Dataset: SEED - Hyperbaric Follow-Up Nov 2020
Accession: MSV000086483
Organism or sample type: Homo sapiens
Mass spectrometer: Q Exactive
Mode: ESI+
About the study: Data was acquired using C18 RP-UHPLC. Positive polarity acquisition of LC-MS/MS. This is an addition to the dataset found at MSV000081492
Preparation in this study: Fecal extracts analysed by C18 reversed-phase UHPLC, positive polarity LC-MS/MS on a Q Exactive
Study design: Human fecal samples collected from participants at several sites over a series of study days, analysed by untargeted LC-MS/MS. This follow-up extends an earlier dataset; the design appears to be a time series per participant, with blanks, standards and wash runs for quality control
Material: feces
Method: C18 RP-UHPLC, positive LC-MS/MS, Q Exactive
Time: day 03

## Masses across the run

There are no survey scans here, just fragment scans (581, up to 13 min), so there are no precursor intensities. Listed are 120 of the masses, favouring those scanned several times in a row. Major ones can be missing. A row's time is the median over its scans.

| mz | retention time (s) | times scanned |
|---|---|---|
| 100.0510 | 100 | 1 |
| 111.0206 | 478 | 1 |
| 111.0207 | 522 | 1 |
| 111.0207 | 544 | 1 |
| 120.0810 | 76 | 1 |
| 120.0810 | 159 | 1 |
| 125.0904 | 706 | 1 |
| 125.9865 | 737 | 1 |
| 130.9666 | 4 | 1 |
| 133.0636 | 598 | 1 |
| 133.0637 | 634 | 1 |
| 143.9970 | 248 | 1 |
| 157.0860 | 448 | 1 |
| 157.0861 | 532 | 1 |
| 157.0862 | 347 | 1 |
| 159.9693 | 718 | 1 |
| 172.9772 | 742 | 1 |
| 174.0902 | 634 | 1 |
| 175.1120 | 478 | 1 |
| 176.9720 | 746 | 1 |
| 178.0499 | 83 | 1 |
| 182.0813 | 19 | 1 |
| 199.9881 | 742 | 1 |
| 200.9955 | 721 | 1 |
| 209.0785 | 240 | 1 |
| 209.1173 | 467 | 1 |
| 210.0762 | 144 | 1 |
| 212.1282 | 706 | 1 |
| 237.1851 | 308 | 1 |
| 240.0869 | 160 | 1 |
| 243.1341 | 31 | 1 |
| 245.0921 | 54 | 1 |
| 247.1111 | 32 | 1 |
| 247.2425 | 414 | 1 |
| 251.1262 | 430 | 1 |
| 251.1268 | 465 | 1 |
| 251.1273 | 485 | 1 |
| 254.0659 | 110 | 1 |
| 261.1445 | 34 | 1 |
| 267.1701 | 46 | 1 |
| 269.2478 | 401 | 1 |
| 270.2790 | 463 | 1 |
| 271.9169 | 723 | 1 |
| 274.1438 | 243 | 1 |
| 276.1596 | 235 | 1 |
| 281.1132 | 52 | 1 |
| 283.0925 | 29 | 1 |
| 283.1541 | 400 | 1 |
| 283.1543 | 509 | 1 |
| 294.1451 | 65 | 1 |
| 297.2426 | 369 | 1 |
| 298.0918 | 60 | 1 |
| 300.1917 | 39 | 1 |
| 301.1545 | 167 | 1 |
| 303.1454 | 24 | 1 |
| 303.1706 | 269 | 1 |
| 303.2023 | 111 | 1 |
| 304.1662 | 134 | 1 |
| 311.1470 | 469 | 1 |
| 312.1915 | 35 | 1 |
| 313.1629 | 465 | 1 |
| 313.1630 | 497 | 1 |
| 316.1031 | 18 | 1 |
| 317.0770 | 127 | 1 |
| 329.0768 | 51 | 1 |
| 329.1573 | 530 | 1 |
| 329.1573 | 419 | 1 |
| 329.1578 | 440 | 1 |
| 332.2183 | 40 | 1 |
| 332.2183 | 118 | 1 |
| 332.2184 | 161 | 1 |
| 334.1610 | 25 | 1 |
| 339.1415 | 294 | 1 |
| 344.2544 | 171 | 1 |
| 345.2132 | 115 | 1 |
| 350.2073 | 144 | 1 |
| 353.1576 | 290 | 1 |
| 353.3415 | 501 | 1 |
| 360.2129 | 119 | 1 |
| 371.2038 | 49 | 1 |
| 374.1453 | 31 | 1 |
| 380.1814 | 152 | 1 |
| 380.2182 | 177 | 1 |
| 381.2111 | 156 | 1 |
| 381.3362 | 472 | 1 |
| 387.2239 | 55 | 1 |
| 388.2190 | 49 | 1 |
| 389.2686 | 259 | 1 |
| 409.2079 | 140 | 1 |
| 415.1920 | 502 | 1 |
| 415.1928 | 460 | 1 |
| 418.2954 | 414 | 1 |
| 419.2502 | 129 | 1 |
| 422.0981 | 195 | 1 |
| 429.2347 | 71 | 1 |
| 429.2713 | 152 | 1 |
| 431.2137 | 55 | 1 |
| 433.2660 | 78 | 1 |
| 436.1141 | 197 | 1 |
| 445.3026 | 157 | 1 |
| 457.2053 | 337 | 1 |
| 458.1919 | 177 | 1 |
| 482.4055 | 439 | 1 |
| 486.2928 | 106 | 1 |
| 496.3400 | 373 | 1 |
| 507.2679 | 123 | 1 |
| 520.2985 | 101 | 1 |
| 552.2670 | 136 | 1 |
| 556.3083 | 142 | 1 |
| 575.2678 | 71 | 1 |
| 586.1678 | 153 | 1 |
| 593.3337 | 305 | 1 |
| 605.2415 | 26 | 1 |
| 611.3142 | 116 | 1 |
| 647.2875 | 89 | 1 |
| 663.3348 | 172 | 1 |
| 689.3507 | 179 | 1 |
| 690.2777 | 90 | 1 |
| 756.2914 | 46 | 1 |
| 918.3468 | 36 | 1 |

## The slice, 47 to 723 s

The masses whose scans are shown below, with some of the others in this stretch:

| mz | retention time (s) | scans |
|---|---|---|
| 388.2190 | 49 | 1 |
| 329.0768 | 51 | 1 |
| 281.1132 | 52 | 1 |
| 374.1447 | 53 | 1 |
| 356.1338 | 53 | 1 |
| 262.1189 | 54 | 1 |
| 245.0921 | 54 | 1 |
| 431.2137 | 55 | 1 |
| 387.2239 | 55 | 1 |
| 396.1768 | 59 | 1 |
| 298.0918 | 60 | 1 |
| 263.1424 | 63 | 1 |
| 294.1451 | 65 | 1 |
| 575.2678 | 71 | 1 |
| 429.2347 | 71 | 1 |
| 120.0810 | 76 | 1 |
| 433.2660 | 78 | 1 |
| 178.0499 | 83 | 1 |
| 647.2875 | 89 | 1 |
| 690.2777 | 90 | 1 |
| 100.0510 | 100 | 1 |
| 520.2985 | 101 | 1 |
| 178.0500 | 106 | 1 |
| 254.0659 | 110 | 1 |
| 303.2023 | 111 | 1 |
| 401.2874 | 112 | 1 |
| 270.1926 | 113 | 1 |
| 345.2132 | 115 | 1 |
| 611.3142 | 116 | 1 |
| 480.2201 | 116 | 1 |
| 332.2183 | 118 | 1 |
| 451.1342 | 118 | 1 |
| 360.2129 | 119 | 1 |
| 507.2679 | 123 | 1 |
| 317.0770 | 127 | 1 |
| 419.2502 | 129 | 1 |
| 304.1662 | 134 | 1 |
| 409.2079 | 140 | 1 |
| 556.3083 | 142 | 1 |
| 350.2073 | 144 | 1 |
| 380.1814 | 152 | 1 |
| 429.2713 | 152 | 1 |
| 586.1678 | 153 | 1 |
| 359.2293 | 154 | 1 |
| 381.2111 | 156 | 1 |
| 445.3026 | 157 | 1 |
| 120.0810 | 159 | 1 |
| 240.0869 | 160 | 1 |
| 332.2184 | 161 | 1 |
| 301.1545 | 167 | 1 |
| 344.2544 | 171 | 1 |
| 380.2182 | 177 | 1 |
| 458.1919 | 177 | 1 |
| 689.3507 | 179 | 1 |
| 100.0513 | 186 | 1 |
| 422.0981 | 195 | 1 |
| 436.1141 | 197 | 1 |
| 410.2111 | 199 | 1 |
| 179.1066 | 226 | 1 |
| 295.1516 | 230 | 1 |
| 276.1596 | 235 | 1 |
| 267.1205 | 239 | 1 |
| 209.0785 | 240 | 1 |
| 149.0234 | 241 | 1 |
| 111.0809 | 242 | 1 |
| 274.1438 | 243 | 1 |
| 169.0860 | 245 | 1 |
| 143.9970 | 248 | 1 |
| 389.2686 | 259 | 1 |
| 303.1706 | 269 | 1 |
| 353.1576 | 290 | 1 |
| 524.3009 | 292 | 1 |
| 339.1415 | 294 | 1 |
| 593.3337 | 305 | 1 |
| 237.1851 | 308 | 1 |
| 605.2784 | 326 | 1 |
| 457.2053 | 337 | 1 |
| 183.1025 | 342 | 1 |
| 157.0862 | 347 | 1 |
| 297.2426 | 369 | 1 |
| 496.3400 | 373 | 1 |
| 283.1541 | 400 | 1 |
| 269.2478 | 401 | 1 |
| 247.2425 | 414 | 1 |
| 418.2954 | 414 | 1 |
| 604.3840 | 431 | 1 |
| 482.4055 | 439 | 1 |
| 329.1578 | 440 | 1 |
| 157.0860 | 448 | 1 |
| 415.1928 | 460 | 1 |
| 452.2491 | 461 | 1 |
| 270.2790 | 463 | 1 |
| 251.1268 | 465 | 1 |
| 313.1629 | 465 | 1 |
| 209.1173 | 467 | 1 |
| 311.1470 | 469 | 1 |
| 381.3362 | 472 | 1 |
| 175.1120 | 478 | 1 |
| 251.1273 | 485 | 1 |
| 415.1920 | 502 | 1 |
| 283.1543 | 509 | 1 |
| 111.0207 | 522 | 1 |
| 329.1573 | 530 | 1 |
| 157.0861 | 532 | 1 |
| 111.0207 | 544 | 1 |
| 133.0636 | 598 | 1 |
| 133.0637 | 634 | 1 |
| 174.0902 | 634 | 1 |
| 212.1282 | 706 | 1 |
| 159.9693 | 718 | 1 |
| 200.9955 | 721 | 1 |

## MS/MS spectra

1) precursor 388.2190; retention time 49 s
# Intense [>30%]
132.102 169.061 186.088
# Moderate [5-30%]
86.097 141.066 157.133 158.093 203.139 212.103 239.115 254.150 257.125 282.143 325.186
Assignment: C16H30N5O6+; most likely C16H29N5O6 as [M+H]+. No structure assigned.
Assigned peaks: 257.125 C10H17N4O4+ | 254.150 C12H20N3O3+ | 239.115 C10H15N4O3+ | 212.103 C9H14N3O3+ | 203.139 C9H19N2O3+ | 186.088 C7H12N3O3+ | 169.061 C7H9N2O3+ | 158.093 C6H12N3O2+ | 157.133 C8H17N2O+ | 141.066 C6H9N2O2+ | 132.102 C6H14NO2+ | 86.097 C5H12N+

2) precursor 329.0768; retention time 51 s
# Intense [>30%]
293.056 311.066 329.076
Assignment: C16H13N2O6+; most likely C16H12N2O6 as [M+H]+. No structure assigned. This scan alone may not settle the call.
Assigned peaks: 329.076 precursor | 311.066 C16H11N2O5+ | 293.056 C16H9N2O4+
Ranked candidates for C16H12N2O6 [M+H]+: Actinocin, Cc1c2oc3c(C)ccc(C(=O)O)c3nc-2c(C(=O)O)c(N)c1=O (0.11) | Cc1cc(N=Nc2ccc(C(=O)O)c(C(=O)O)c2)ccc1C(=O)O (in silico) (0.06) | other (0.83)

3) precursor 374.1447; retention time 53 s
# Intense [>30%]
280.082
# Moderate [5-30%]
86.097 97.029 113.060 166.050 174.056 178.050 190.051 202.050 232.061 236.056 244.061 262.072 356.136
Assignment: Composition C16H24NO9+; not identified further. Likely class: Benzene and substituted derivatives.
Assigned peaks: 280.082 C13H14NO6+ | 262.072 C13H12NO5+ | 244.061 C13H10NO4+ | 202.050 C11H8NO3+ | 190.051 C10H8NO3+ | 178.050 C9H8NO3+ | 174.056 C10H8NO2+ | 166.050 C8H8NO3+ | 113.060 C6H9O2+ | 97.029 C5H5O2+ | 86.097 C5H12N+

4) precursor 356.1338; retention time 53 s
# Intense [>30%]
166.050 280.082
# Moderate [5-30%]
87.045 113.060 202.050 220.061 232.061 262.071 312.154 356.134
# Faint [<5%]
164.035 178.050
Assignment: Tentative composition C16H22NO8+. Another ion of the same compound would help confirm this.
Assigned peaks: 356.134 precursor | 280.082 C13H14NO6+ | 262.071 C13H12NO5+ | 220.061 C11H10NO4+ | 178.050 C9H8NO3+ | 166.050 C8H8NO3+ | 164.035 C8H6NO3+ | 113.060 C6H9O2+ | 87.045 C4H7O2+

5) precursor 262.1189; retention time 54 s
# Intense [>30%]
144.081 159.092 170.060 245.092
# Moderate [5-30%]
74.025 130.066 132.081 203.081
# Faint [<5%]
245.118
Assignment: Putatively Trp-gly (C13H15N3O3, [M+H]+): NC(Cc1c[nH]c2ccccc12)C(=O)NCC(=O)O. (Organic acids and derivatives > Carboxylic acids and derivatives).
Assigned peaks: 245.092 C13H13N2O3+ | 203.081 C11H11N2O2+ | 170.060 C11H8NO+ | 159.092 C10H11N2+ tryptophan immonium | 144.081 C10H10N+ | 132.081 C9H10N+ | 130.066 C9H8N+ indolylmethyl (quinolinium) | 74.025 C2H4NO2+

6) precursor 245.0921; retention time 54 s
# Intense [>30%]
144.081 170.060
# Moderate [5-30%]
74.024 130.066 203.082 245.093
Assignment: Elutes with scan 5, and together they fit one molecule, C13H15N3O3, as [M+H]+ there and [M+H-NH3]+ here. The ion is then C13H13N2O3+.
Assigned peaks: 245.093 precursor | 203.082 C11H11N2O2+ | 170.060 C11H8NO+ | 144.081 C10H10N+ | 130.066 C9H8N+ | 74.024 C2H4NO2+

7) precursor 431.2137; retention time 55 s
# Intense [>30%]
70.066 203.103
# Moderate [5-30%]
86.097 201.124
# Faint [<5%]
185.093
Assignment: C18H31N4O8+; most likely C18H30N4O8 as [M+H]+. No structure assigned. Likely class: Polypeptides.
Assigned peaks: 203.103 C8H15N2O4+ | 201.124 C9H17N2O3+ | 185.093 C8H13N2O3+ | 86.097 C5H12N+ | 70.066 C4H8N+
Ranked candidates for C18H30N4O8 [M+H]+: CCC(C)C(NC(=O)C(N)CC(=O)O)C(=O)N1CCCC1C(=O)NC(CO)C(=O)O (in silico) (0.11) | CC(C)CC(NC(=O)C(N)CC(=O)O)C(=O)N1CCCC1C(=O)NC(CO)C(=O)O (in silico) (0.06) | other (0.83)

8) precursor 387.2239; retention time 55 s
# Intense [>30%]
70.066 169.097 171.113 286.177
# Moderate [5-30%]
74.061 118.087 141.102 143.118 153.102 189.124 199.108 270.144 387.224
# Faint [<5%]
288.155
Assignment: C17H31N4O6+; most likely C17H30N4O6 as [M+H]+. No structure assigned.
Assigned peaks: 387.224 precursor | 286.177 C13H24N3O4+ | 199.108 C9H15N2O3+ | 189.124 C8H17N2O3+ | 171.113 C8H15N2O2+ | 169.097 C8H13N2O2+ | 153.102 C8H13N2O+ | 143.118 C7H15N2O+ | 141.102 C7H13N2O+ | 118.087 C5H12NO2+ | 74.061 C3H8NO+ | 70.066 C4H8N+
Ranked candidates for C17H30N4O6 [M+H]+: CC(NC(=O)C1CCCN1C(=O)C(N)C(C)O)C(=O)NC(C(=O)O)C(C)C (in silico) (0.20) | other (0.80)

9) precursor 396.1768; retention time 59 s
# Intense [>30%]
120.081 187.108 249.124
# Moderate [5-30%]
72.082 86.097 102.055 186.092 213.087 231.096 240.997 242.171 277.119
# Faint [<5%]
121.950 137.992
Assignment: [M+H]+ of C18H25N3O7; a weak lead is Phe-Glu-Thr, CC(O)C(NC(=O)C(CCC(=O)O)NC(=O)C(N)Cc1ccccc1)C(=O)O or something close to it.
Assigned peaks: 277.119 C14H17N2O4+ | 249.124 C13H17N2O3+ | 213.087 C9H13N2O4+ | 187.108 C8H15N2O3+ | 186.092 C12H12NO+ | 120.081 C8H10N+ | 102.055 C4H8NO2+ | 86.097 C5H12N+ | 72.082 C4H10N+
Ranked candidates for C18H25N3O7 [M+H]+: Phe-Glu-Thr, CC(O)C(NC(=O)C(CCC(=O)O)NC(=O)C(N)Cc1ccccc1)C(=O)O (0.40) | Glu-Phe-Thr, CC(O)C(NC(=O)C(Cc1ccccc1)NC(=O)C(N)CCC(=O)O)C(=O)O (0.20) | other (0.40)

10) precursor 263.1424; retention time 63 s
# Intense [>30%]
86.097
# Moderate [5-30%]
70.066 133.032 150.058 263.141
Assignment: C11H23N2O3S+; most likely C11H22N2O3S as [M+H]+. No structure assigned. Likely class: Carboxylic acids and derivatives.
Assigned peaks: 263.141 precursor | 150.058 C5H12NO2S+ | 133.032 C5H9O2S+ | 86.097 C5H12N+ | 70.066 C4H8N+
Ranked candidates for C11H22N2O3S [M+H]+: Leu-met, CSCCC(NC(=O)C(N)CC(C)C)C(=O)O (0.17) | H-Ile-Met-OH, CCC(C)C(N)C(=O)NC(CCSC)C(=O)O (0.07) | other (0.76)

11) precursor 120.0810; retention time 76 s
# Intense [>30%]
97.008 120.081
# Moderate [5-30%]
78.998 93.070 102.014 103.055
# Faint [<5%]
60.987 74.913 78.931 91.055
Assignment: Composition C8H10N+; not identified further.

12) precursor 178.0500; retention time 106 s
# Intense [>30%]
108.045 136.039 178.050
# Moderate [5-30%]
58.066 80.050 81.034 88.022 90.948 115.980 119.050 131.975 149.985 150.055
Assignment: Composition C9H8NO3+; not identified further.
Assigned peaks: 178.050 precursor | 150.055 C8H8NO2+ | 136.039 C7H6NO2+ | 119.050 C8H7O+ | 108.045 C6H6NO+ | 81.034 C5H5O+ | 80.050 C5H6N+

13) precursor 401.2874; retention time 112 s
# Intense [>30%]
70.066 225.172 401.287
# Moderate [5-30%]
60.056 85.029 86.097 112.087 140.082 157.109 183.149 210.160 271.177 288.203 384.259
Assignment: [M+H]+ of C18H36N6O4; a weak lead is Arg-Ile-Ile, CCC(C)C(NC(=O)C(NC(=O)C(N)CCCN=C(N)N)C(C)CC)C(=O)O or something close to it. Likely class: Polypeptides.
Assigned peaks: 401.287 precursor | 288.203 C12H26N5O3+ | 271.177 C12H23N4O3+ | 225.172 C11H21N4O+ | 183.149 C10H19N2O+ | 157.109 C6H13N4O+ | 140.082 C6H10N3O+ | 112.087 C5H10N3+ | 86.097 C5H12N+ | 85.029 C4H5O2+ | 70.066 C4H8N+
Ranked candidates for C18H36N6O4 [M+H]+: Arg-Ile-Ile, CCC(C)C(NC(=O)C(NC(=O)C(N)CCCN=C(N)N)C(C)CC)C(=O)O (0.10) | Arg-Leu-Leu, CC(C)CC(NC(=O)C(CC(C)C)NC(=O)C(N)CCCN=C(N)N)C(=O)O (0.05) | Arg-Leu-Ile, CCC(C)C(NC(=O)C(CC(C)C)NC(=O)C(N)CCCN=C(N)N)C(=O)O (0.04) | other (0.81)

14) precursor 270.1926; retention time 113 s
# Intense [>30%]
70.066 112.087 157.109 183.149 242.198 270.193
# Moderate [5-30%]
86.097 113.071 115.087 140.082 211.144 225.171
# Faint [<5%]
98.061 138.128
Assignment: Tentative composition C12H24N5O2+. Likely class: Carboxylic acids and derivatives.
Assigned peaks: 270.193 precursor | 242.198 C11H24N5O+ | 225.171 C11H21N4O+ | 211.144 C11H19N2O2+ | 183.149 C10H19N2O+ | 157.109 C6H13N4O+ | 140.082 C6H10N3O+ | 138.128 C9H16N+ | 115.087 C5H11N2O+ | 113.071 C5H9N2O+ | 112.087 C5H10N3+ | 98.061 C5H8NO+ | 86.097 C5H12N+ | 70.066 C4H8N+
Ranked candidates: cyclo(L-Leu-Arg), CC(C)CC1NC(=O)C(CCCNC(=N)N)NC1=O as [M+H]+ (0.08) | CCC(C)C(NC(=O)C(N)CCCN=C(N)N)C(=O)O as [M+H-H2O]+ (0.05) | other (0.87)

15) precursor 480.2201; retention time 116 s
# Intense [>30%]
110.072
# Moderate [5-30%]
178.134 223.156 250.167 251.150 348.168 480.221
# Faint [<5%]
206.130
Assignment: Tentative composition C20H30N7O7+.
Assigned peaks: 480.221 precursor | 348.168 C16H22N5O4+ | 250.167 C12H20N5O+ | 223.156 C11H19N4O+ | 206.130 C11H16N3O+ | 178.134 C10H16N3+ | 110.072 C5H8N3+

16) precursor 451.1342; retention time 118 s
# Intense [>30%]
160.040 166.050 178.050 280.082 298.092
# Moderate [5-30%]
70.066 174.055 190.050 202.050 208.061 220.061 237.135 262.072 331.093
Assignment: No annotation.

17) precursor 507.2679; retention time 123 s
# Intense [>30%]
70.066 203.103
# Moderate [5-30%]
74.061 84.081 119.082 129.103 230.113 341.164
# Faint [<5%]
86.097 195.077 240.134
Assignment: Fragments with one fitting formula: 129.103 C6H13N2O+, 119.082 C4H11N2O2+, 84.081 C5H10N+.

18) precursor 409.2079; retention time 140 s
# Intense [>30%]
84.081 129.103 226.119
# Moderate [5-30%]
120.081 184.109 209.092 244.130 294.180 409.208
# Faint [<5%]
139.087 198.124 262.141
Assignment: [M+H]+ of C19H28N4O6; probably Asp-Lys-Phe, NCCCCC(NC(=O)C(N)CC(=O)O)C(=O)NC(Cc1ccccc1)C(=O)O or a near isomer. Likely class: Polypeptides.
Assigned peaks: 409.208 precursor | 262.141 C10H20N3O5+ | 244.130 C10H18N3O4+ | 226.119 C10H16N3O3+ | 209.092 C10H13N2O3+ | 198.124 C9H16N3O2+ | 184.109 C8H14N3O2+ | 139.087 C7H11N2O+ | 129.103 C6H13N2O+ | 120.081 C8H10N+ | 84.081 C5H10N+

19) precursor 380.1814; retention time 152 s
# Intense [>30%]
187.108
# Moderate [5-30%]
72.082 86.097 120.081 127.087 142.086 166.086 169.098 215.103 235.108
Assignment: [M+H]+ of C18H25N3O6; probably Asp-Val-Phe, CC(C)C(NC(=O)C(N)CC(=O)O)C(=O)NC(Cc1ccccc1)C(=O)O or a near isomer. Likely class: Polypeptides.
Assigned peaks: 235.108 C12H15N2O3+ | 215.103 C9H15N2O4+ | 187.108 C8H15N2O3+ | 169.098 C8H13N2O2+ | 166.086 C9H12NO2+ | 142.086 C7H12NO2+ | 127.087 C6H11N2O+ | 120.081 C8H10N+ | 86.097 C5H12N+ | 72.082 C4H10N+

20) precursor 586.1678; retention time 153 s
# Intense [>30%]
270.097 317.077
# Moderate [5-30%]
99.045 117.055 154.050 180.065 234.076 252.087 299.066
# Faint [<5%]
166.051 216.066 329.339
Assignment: Fragments with one fitting formula: 154.050 C7H8NO3+, 117.055 C5H9O3+, 99.045 C5H7O2+.

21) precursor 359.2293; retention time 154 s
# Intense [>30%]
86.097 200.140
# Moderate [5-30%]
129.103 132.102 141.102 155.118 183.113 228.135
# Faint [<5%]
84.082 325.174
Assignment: [M+H]+ of C16H30N4O5; a weak lead is Asn-Leu-Ile, CCC(C)C(NC(=O)C(CC(C)C)NC(=O)C(N)CC(N)=O)C(=O)O or something close to it. Likely class: Polypeptides.
Assigned peaks: 228.135 C10H18N3O3+ | 200.140 C9H18N3O2+ | 183.113 C9H15N2O2+ | 155.118 C8H15N2O+ | 141.102 C7H13N2O+ | 132.102 C6H14NO2+ | 129.103 C6H13N2O+ | 86.097 C5H12N+ | 84.082 C5H10N+

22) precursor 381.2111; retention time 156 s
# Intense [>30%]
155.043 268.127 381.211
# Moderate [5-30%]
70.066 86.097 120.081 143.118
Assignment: Elutes with scan 21, and together they fit one molecule, C16H30N4O5, as [M+H]+ there and [M+Na]+ here. That would make the ion C16H30N4NaO5+.
Assigned peaks: 381.211 precursor | 268.127 C10H19N3NaO4+ | 155.043 C4H8N2NaO3+ | 143.118 C7H15N2O+ | 120.081 C8H10N+ | 86.097 C5H12N+ | 70.066 C4H8N+

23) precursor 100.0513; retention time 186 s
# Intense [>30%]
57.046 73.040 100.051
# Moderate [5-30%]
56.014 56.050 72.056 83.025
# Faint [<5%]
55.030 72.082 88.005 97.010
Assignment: Mass differences fit NH3 to 83.025, HCN to 73.040, CO to 72.056, HNCO to 57.046.

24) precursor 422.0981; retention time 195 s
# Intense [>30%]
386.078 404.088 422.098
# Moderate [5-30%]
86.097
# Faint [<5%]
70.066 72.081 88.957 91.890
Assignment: Ranked ion formulas (unconfirmed): C21H16N3O7+ 0.82. Top candidate: [M+H]+ of C21H15N3O7. Under C21H16N3O7+: assigned ions: 404.088 C21H14N3O6+, 386.078 C21H12N3O5+. Mass differences fit H2O to 404.088, 2 H2O to 386.078.

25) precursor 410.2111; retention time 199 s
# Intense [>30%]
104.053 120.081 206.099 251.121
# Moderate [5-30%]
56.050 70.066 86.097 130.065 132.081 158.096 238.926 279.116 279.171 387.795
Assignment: C20H32N3O4S+; most likely C20H31N3O4S as [M+H]+. No structure assigned. Likely class: Polypeptides.
Assigned peaks: 279.171 C15H23N2O3+ | 279.116 C14H19N2O2S+ | 251.121 C13H19N2OS+ | 206.099 C12H16NS+ | 158.096 C11H12N+ | 132.081 C9H10N+ | 130.065 C9H8N+ | 120.081 C8H10N+ | 104.053 C4H10NS+ | 86.097 C5H12N+ | 70.066 C4H8N+ | 56.050 C3H6N+

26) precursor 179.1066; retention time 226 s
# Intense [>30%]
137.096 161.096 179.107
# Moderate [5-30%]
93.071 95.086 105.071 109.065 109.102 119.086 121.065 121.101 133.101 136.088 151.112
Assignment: C11H15O2+; most likely C11H14O2 as [M+H]+. No structure assigned. Likely class: Organooxygen compounds.
Assigned peaks: 179.107 precursor | 161.096 C11H13O+ | 151.112 C10H15O+ | 137.096 C9H13O+ | 133.101 C10H13+ | 121.101 C9H13+ | 121.065 C8H9O+ | 119.086 C9H11+ | 109.102 C8H13+ | 109.065 C7H9O+ | 105.071 C8H9+ | 95.086 C7H11+ | 93.071 C7H9+
Ranked candidates for C11H14O2 [M+H]+: 3-acetyl-2,4,4-trimethylcyclohexa-2,5-dien-1-one, CC(=O)C1=C(C)C(=O)C=CC1(C)C (0.16) | 2,6-dimethyl-6-(2-oxopropyl)cyclohexa-2,4-dien-1-one, CC(=O)CC1(C)C=CC=C(C)C1=O (0.10) | 5-acetyl-4,6,6-trimethylcyclohexa-2,4-dien-1-one, CC(=O)C1=C(C)C=CC(=O)C1(C)C (0.07) | other (0.67)

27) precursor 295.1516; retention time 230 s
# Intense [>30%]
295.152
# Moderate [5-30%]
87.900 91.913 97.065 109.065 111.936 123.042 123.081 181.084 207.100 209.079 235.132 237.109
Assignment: Tentative composition C14H24NaO5+.
Assigned peaks: 295.152 precursor | 237.109 C11H18NaO4+ | 235.132 C12H20NaO3+ | 209.079 C9H14NaO4+ | 207.100 C10H16NaO3+ | 181.084 C8H14NaO3+ | 123.081 C8H11O+ | 123.042 C5H8NaO2+ | 109.065 C7H9O+ | 97.065 C6H9O+

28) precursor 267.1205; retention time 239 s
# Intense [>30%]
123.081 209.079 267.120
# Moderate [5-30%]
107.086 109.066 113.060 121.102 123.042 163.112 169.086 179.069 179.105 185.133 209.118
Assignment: C12H20NaO5+; most likely C12H20O5 as [M+Na]+. No structure assigned.
Assigned peaks: 267.120 precursor | 209.118 C12H17O3+ | 209.079 C9H14NaO4+ | 179.105 C9H16NaO2+ | 179.069 C8H12NaO3+ | 169.086 C9H13O3+ | 163.112 C11H15O+ | 123.081 C8H11O+ | 123.042 C5H8NaO2+ | 121.102 C9H13+ | 113.060 C6H9O2+ | 109.066 C7H9O+ | 107.086 C8H11+

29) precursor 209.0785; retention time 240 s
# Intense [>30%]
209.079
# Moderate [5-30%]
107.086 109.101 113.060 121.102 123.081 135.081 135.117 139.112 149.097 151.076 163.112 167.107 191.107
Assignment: Tentative composition C9H14NaO4+.
Assigned peaks: 209.079 precursor | 151.076 C9H11O2+ | 135.081 C9H11O+ | 123.081 C8H11O+ | 113.060 C6H9O2+ | 107.086 C8H11+

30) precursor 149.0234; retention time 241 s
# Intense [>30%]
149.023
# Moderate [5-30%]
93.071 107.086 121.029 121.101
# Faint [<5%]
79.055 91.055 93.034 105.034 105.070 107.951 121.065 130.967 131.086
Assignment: Composition C8H5O3+; not identified further.

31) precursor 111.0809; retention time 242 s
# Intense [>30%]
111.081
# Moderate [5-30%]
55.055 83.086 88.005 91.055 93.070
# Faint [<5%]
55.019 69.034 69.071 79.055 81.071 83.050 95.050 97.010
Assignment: C7H11O+; most likely C7H10O as [M+H]+. No structure assigned.
Assigned peaks: 111.081 precursor | 95.050 C6H7O+ | 93.070 C7H9+ | 83.086 C6H11+ | 83.050 C5H7O+ | 81.071 C6H9+ | 79.055 C6H7+ | 69.071 C5H9+ | 69.034 C4H5O+ | 55.055 C4H7+ | 55.019 C3H3O+

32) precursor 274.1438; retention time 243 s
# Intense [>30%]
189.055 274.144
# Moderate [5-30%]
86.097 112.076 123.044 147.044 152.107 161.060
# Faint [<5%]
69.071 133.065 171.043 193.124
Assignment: [M+H]+ of C16H19NO3; best candidate, uncertain: O=C(C=CC=Cc1ccc(O)c(O)c1)N1CCCCC1.
Assigned peaks: 274.144 precursor | 189.055 C11H9O3+ | 161.060 C10H9O2+ | 152.107 C9H14NO+ | 147.044 C9H7O2+ | 133.065 C9H9O+ | 123.044 C7H7O2+ | 112.076 C6H10NO+ | 86.097 C5H12N+ | 69.071 C5H9+
Ranked candidates for C16H19NO3 [M+H]+: O=C(C=CC=Cc1ccc(O)c(O)c1)N1CCCCC1 (0.65) | other (0.35)

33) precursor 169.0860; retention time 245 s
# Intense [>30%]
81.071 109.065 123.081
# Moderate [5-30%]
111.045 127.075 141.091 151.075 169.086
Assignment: C9H13O3+; most likely C9H12O3 as [M+H]+. No structure assigned.
Assigned peaks: 169.086 precursor | 151.075 C9H11O2+ | 141.091 C8H13O2+ | 127.075 C7H11O2+ | 123.081 C8H11O+ | 111.045 C6H7O2+ | 109.065 C7H9O+ | 81.071 C6H9+
Ranked candidates for C9H12O3 [M+H]+: 3-methyl-2-(3-oxobutyl)-2H-furan-5-one, CC(=O)CCC1OC(=O)C=C1C (0.24) | CC(=O)CCC1=C(C)COC1=O (in silico) (0.08) | 3,5-dimethyl-5-(2-oxopropyl)furan-2-one, CC(=O)CC1(C)C=C(C)C(=O)O1 (0.05) | 2-(3-oxobutyl)cyclopentane-1,3-dione, CC(=O)CCC1C(=O)CCC1=O (0.03) | other (0.60)

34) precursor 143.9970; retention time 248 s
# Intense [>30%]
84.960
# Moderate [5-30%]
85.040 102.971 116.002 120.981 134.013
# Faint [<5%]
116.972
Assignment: Reads as calcium adduct ion (CaC4H5N2Na+).

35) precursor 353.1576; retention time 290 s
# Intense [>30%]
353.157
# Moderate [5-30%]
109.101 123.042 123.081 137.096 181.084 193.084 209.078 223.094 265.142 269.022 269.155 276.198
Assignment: Tentative composition C16H26NaO7+. The call may need more than this one scan.
Assigned peaks: 353.157 precursor | 265.142 C13H22NaO4+ | 223.094 C10H16NaO4+ | 209.078 C9H14NaO4+ | 193.084 C9H14NaO3+ | 181.084 C8H14NaO3+ | 137.096 C9H13O+ | 123.081 C8H11O+ | 123.042 C5H8NaO2+ | 109.101 C8H13+

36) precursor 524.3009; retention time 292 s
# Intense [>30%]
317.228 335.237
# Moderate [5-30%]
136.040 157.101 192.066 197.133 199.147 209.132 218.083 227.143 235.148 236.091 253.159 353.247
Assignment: Tentative composition C31H42NO6+.
Assigned peaks: 335.237 C24H31O+ | 317.228 C24H29+ | 253.159 C18H21O+ | 235.148 C18H19+ | 227.143 C16H19O+ | 209.132 C16H17+ | 197.133 C15H17+ | 192.066 C10H10NO3+ | 157.101 C12H13+ | 136.040 C7H6NO2+

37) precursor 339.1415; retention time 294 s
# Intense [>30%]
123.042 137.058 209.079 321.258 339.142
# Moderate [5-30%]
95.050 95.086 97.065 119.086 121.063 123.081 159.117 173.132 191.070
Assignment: C15H24NaO7+; most likely C15H24O7 as [M+Na]+. No structure assigned. Another ion of the same compound would help confirm this.
Assigned peaks: 339.142 precursor | 209.079 C9H14NaO4+ | 173.132 C13H17+ | 159.117 C12H15+ | 137.058 C6H10NaO2+ | 123.081 C8H11O+ | 123.042 C5H8NaO2+ | 121.063 C6H10NaO+ | 119.086 C9H11+ | 97.065 C6H9O+ | 95.086 C7H11+ | 95.050 C6H7O+

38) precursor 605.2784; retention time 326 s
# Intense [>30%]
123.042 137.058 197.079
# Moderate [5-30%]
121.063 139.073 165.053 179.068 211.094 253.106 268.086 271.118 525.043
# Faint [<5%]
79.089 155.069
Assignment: Ranked ion formulas (unconfirmed): C26H46NaO14+ 0.38.

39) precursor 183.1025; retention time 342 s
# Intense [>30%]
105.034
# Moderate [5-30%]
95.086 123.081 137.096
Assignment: C10H15O3+; most likely C10H14O3 as [M+H]+. No structure assigned.
Assigned peaks: 137.096 C9H13O+ | 123.081 C8H11O+ | 105.034 C7H5O+ | 95.086 C7H11+

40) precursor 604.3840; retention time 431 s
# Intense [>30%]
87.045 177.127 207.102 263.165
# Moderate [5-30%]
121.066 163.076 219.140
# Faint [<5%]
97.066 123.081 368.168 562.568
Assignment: [M+NH4]+ of C34H50O8, probably Cc1cc(CCC(=O)OCCOCCOCCOC(=O)CCc2cc(C)c(O)c(C(C)(C)C)c2)cc(C(C)(C)C)c1O. Likely class: Benzene and substituted derivatives.
Assigned peaks: 263.165 C16H23O3+ | 207.102 C12H15O3+ | 177.127 C12H17O+ | 163.076 C10H11O2+ | 123.081 C8H11O+ | 121.066 C8H9O+ | 97.066 C6H9O+ | 87.045 C4H7O2+
Ranked candidates for C34H50O8 [M+NH4]+: Cc1cc(CCC(=O)OCCOCCOCCOC(=O)CCc2cc(C)c(O)c(C(C)(C)C)c2)cc(C(C)(C)C)c1O (0.84) | other (0.16)

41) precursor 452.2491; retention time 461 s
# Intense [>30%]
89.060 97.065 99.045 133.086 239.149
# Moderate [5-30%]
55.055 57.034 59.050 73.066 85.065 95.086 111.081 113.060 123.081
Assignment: Fragments with one fitting formula: 133.086 C6H13O3+, 123.081 C8H11O+, 113.060 C6H9O2+, 111.081 C7H11O+, 97.065 C6H9O+, 89.060 C4H9O2+, 85.065 C5H9O+. Often a marker: 133.086 (polyethylene glycol unit), 89.060 (polyethylene glycol unit); isomers are possible.

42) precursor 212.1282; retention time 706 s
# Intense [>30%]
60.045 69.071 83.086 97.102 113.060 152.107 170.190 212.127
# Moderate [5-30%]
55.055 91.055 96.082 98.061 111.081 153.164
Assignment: Tentative composition C11H18NO3+. The call may need more than this one scan.
Assigned peaks: 212.127 precursor | 152.107 C9H14NO+ | 113.060 C6H9O2+ | 111.081 C7H11O+ | 98.061 C5H8NO+ | 97.102 C7H13+ | 96.082 C6H10N+ | 91.055 C7H7+ | 83.086 C6H11+ | 69.071 C5H9+ | 60.045 C2H6NO+ | 55.055 C4H7+

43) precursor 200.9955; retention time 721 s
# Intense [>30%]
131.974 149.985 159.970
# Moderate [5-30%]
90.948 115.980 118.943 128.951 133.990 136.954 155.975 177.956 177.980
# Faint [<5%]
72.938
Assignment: Likely inorganic or metal-containing ion.

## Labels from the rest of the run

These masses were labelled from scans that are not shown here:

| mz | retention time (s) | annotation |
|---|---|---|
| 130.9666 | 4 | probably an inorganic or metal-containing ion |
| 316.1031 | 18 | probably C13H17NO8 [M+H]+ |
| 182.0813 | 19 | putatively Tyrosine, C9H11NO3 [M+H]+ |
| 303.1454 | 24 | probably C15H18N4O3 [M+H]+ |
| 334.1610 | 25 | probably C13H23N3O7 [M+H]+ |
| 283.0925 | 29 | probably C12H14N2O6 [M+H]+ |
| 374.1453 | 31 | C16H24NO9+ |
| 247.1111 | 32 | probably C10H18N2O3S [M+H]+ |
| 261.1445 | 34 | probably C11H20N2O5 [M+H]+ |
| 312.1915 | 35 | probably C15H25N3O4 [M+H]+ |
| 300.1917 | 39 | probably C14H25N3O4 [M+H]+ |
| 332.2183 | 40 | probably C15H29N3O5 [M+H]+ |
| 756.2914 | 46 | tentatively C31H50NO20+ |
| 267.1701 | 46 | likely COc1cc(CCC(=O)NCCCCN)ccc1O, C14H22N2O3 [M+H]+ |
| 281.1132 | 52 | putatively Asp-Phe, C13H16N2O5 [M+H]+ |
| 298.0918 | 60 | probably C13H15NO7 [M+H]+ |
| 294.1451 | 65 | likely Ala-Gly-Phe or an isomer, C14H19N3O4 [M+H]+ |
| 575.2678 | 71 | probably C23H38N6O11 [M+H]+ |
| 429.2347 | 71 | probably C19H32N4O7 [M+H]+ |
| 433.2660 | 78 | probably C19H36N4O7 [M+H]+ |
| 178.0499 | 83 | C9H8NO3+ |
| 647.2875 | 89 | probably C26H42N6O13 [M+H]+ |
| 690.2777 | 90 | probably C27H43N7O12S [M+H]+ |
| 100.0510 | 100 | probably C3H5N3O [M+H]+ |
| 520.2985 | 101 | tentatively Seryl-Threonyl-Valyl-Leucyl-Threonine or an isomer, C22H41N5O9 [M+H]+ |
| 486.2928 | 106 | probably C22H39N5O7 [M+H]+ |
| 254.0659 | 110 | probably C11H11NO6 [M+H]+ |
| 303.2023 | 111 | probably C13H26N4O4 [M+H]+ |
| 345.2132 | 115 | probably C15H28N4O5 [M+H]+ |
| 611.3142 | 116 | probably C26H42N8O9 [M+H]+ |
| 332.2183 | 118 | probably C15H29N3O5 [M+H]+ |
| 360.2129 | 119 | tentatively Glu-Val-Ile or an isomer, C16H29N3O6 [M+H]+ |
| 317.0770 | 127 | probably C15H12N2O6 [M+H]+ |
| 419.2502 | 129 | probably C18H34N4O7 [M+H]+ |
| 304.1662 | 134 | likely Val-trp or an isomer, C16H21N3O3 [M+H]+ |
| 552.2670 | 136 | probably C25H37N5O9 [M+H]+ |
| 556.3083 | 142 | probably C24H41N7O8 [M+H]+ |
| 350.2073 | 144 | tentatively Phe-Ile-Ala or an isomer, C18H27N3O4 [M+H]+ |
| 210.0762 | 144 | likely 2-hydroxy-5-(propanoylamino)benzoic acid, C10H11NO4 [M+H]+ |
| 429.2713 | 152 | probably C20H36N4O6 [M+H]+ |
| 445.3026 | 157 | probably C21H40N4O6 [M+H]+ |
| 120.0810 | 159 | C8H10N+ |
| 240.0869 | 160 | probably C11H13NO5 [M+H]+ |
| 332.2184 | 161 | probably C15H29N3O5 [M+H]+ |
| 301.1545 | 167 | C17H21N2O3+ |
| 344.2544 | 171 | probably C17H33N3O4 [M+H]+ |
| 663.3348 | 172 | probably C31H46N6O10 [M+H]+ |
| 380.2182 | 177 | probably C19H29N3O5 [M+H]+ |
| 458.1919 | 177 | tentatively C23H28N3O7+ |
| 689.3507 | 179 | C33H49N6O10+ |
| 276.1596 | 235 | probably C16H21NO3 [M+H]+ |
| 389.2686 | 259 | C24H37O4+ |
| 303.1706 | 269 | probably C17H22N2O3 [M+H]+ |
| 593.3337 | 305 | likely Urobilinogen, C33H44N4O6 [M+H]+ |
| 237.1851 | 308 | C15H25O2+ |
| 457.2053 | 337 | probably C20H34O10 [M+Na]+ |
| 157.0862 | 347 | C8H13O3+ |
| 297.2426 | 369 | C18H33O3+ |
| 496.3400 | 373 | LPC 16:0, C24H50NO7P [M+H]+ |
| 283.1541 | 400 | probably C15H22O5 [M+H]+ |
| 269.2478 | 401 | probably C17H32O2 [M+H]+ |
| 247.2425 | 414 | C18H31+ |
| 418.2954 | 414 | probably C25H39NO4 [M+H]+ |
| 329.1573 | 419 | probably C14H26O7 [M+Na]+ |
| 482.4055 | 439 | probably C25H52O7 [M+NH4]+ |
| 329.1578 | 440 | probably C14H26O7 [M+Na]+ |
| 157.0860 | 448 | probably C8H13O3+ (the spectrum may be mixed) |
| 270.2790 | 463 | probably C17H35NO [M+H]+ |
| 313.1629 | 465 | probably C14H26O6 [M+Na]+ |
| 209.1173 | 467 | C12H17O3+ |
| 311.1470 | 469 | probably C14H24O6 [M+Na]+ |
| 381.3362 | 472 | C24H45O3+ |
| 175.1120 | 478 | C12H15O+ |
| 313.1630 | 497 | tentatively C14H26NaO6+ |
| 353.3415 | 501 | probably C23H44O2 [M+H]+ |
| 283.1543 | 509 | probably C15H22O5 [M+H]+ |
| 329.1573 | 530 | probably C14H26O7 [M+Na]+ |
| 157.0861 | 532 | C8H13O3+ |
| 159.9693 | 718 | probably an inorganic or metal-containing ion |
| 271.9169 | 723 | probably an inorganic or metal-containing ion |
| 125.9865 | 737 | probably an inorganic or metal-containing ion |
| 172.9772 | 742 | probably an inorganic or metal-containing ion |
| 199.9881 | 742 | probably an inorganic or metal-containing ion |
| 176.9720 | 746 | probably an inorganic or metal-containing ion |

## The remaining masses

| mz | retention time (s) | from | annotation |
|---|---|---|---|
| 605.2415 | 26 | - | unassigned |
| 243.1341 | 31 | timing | probably [M+H-H2O]+ of the molecule that gives 261.1445 (C11H20N2O5) |
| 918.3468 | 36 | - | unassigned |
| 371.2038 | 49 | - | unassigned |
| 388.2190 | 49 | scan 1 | probably C16H29N5O6 [M+H]+ |
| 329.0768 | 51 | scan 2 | probably C16H12N2O6 [M+H]+ |
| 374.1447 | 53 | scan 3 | C16H24NO9+ |
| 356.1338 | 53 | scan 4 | tentatively C16H22NO8+ |
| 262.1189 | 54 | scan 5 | putatively Trp-gly, C13H15N3O3 [M+H]+ |
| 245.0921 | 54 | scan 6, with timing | probably [M+H-NH3]+ of the molecule that gives 262.1189 (putatively Trp-gly) |
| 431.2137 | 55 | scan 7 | probably C18H30N4O8 [M+H]+ |
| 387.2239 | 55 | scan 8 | probably C17H30N4O6 [M+H]+ |
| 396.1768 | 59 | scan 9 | tentatively Phe-Glu-Thr or an isomer, C18H25N3O7 [M+H]+ |
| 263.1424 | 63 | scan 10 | probably C11H22N2O3S [M+H]+ |
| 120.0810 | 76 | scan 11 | probably C8H10N+ |
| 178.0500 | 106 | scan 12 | C9H8NO3+ |
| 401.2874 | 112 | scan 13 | tentatively Arg-Ile-Ile or an isomer, C18H36N6O4 [M+H]+ |
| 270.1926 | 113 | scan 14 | tentatively C12H24N5O2+ |
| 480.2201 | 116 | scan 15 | tentatively C20H30N7O7+ |
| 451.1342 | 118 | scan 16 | unassigned |
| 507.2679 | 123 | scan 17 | unassigned |
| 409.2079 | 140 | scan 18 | likely Asp-Lys-Phe or an isomer, C19H28N4O6 [M+H]+ |
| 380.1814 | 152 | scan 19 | likely Asp-Val-Phe or an isomer, C18H25N3O6 [M+H]+ |
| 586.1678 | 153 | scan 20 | unassigned |
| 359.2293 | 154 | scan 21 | tentatively Asn-Leu-Ile or an isomer, C16H30N4O5 [M+H]+ |
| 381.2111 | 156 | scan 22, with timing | probably [M+Na]+ of the molecule that gives 359.2293 (tentatively Asn-Leu-Ile or an isomer) |
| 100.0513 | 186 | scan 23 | unassigned |
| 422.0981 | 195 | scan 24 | unassigned |
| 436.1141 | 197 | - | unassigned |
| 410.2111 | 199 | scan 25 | probably C20H31N3O4S [M+H]+ |
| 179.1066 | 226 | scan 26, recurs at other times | probably C11H14O2 [M+H]+ (perhaps background, or a peak's tail) |
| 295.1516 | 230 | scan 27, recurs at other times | tentatively C14H24NaO5+ (perhaps background, or a peak's tail) |
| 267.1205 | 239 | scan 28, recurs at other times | probably C12H20O5 [M+Na]+ (perhaps background, or a peak's tail) |
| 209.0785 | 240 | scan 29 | tentatively C9H14NaO4+ |
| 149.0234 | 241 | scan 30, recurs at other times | probably C8H5O3+ (perhaps background, or a peak's tail) |
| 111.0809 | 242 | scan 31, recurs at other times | probably C7H10O [M+H]+ (perhaps background, or a peak's tail) |
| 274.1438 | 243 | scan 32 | tentatively O=C(C=CC=Cc1ccc(O)c(O)c1)N1CCCCC1, C16H19NO3 [M+H]+ |
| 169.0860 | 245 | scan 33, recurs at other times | probably C9H12O3 [M+H]+ (perhaps background, or a peak's tail) |
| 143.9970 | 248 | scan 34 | probably a calcium adduct ion |
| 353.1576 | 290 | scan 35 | tentatively C16H26NaO7+ |
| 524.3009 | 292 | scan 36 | tentatively C31H42NO6+ |
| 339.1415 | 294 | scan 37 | probably C15H24O7 [M+Na]+ |
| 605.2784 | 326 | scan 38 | unassigned |
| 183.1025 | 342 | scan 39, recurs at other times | probably C10H14O3 [M+H]+ (perhaps background, or a peak's tail) |
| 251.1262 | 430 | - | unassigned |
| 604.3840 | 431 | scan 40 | likely Cc1cc(CCC(=O)OCCOCCOCCOC(=O)CCc2cc(C)c(O)c(C(C)(C)C)c2)cc(C(C)(C)C)c1O, C34H50O8 [M+NH4]+, usually a lab contaminant |
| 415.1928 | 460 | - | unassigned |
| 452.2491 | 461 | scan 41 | unassigned |
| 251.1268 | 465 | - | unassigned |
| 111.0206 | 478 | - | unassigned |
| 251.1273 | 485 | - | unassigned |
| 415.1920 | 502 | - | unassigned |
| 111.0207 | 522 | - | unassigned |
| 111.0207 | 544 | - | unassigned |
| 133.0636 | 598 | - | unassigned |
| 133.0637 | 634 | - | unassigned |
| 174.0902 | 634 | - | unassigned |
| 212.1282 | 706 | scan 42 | tentatively C11H18NO3+ |
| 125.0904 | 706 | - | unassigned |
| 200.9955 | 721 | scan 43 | probably an inorganic or metal-containing ion |

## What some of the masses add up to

- At 34 s, 2 masses probably come from one molecule, C11H20N2O5: 261.1445 [M+H]+ and 243.1341 [M+H-H2O]+.
- At 54 s, 2 masses probably come from one molecule, putatively Trp-gly (C13H15N3O3): 262.1189 [M+H]+ and 245.0921 [M+H-NH3]+.
- At 154 s, 2 masses probably come from one molecule, tentatively Asn-Leu-Ile or an isomer (C16H30N4O5): 359.2293 [M+H]+ and 381.2111 [M+Na]+.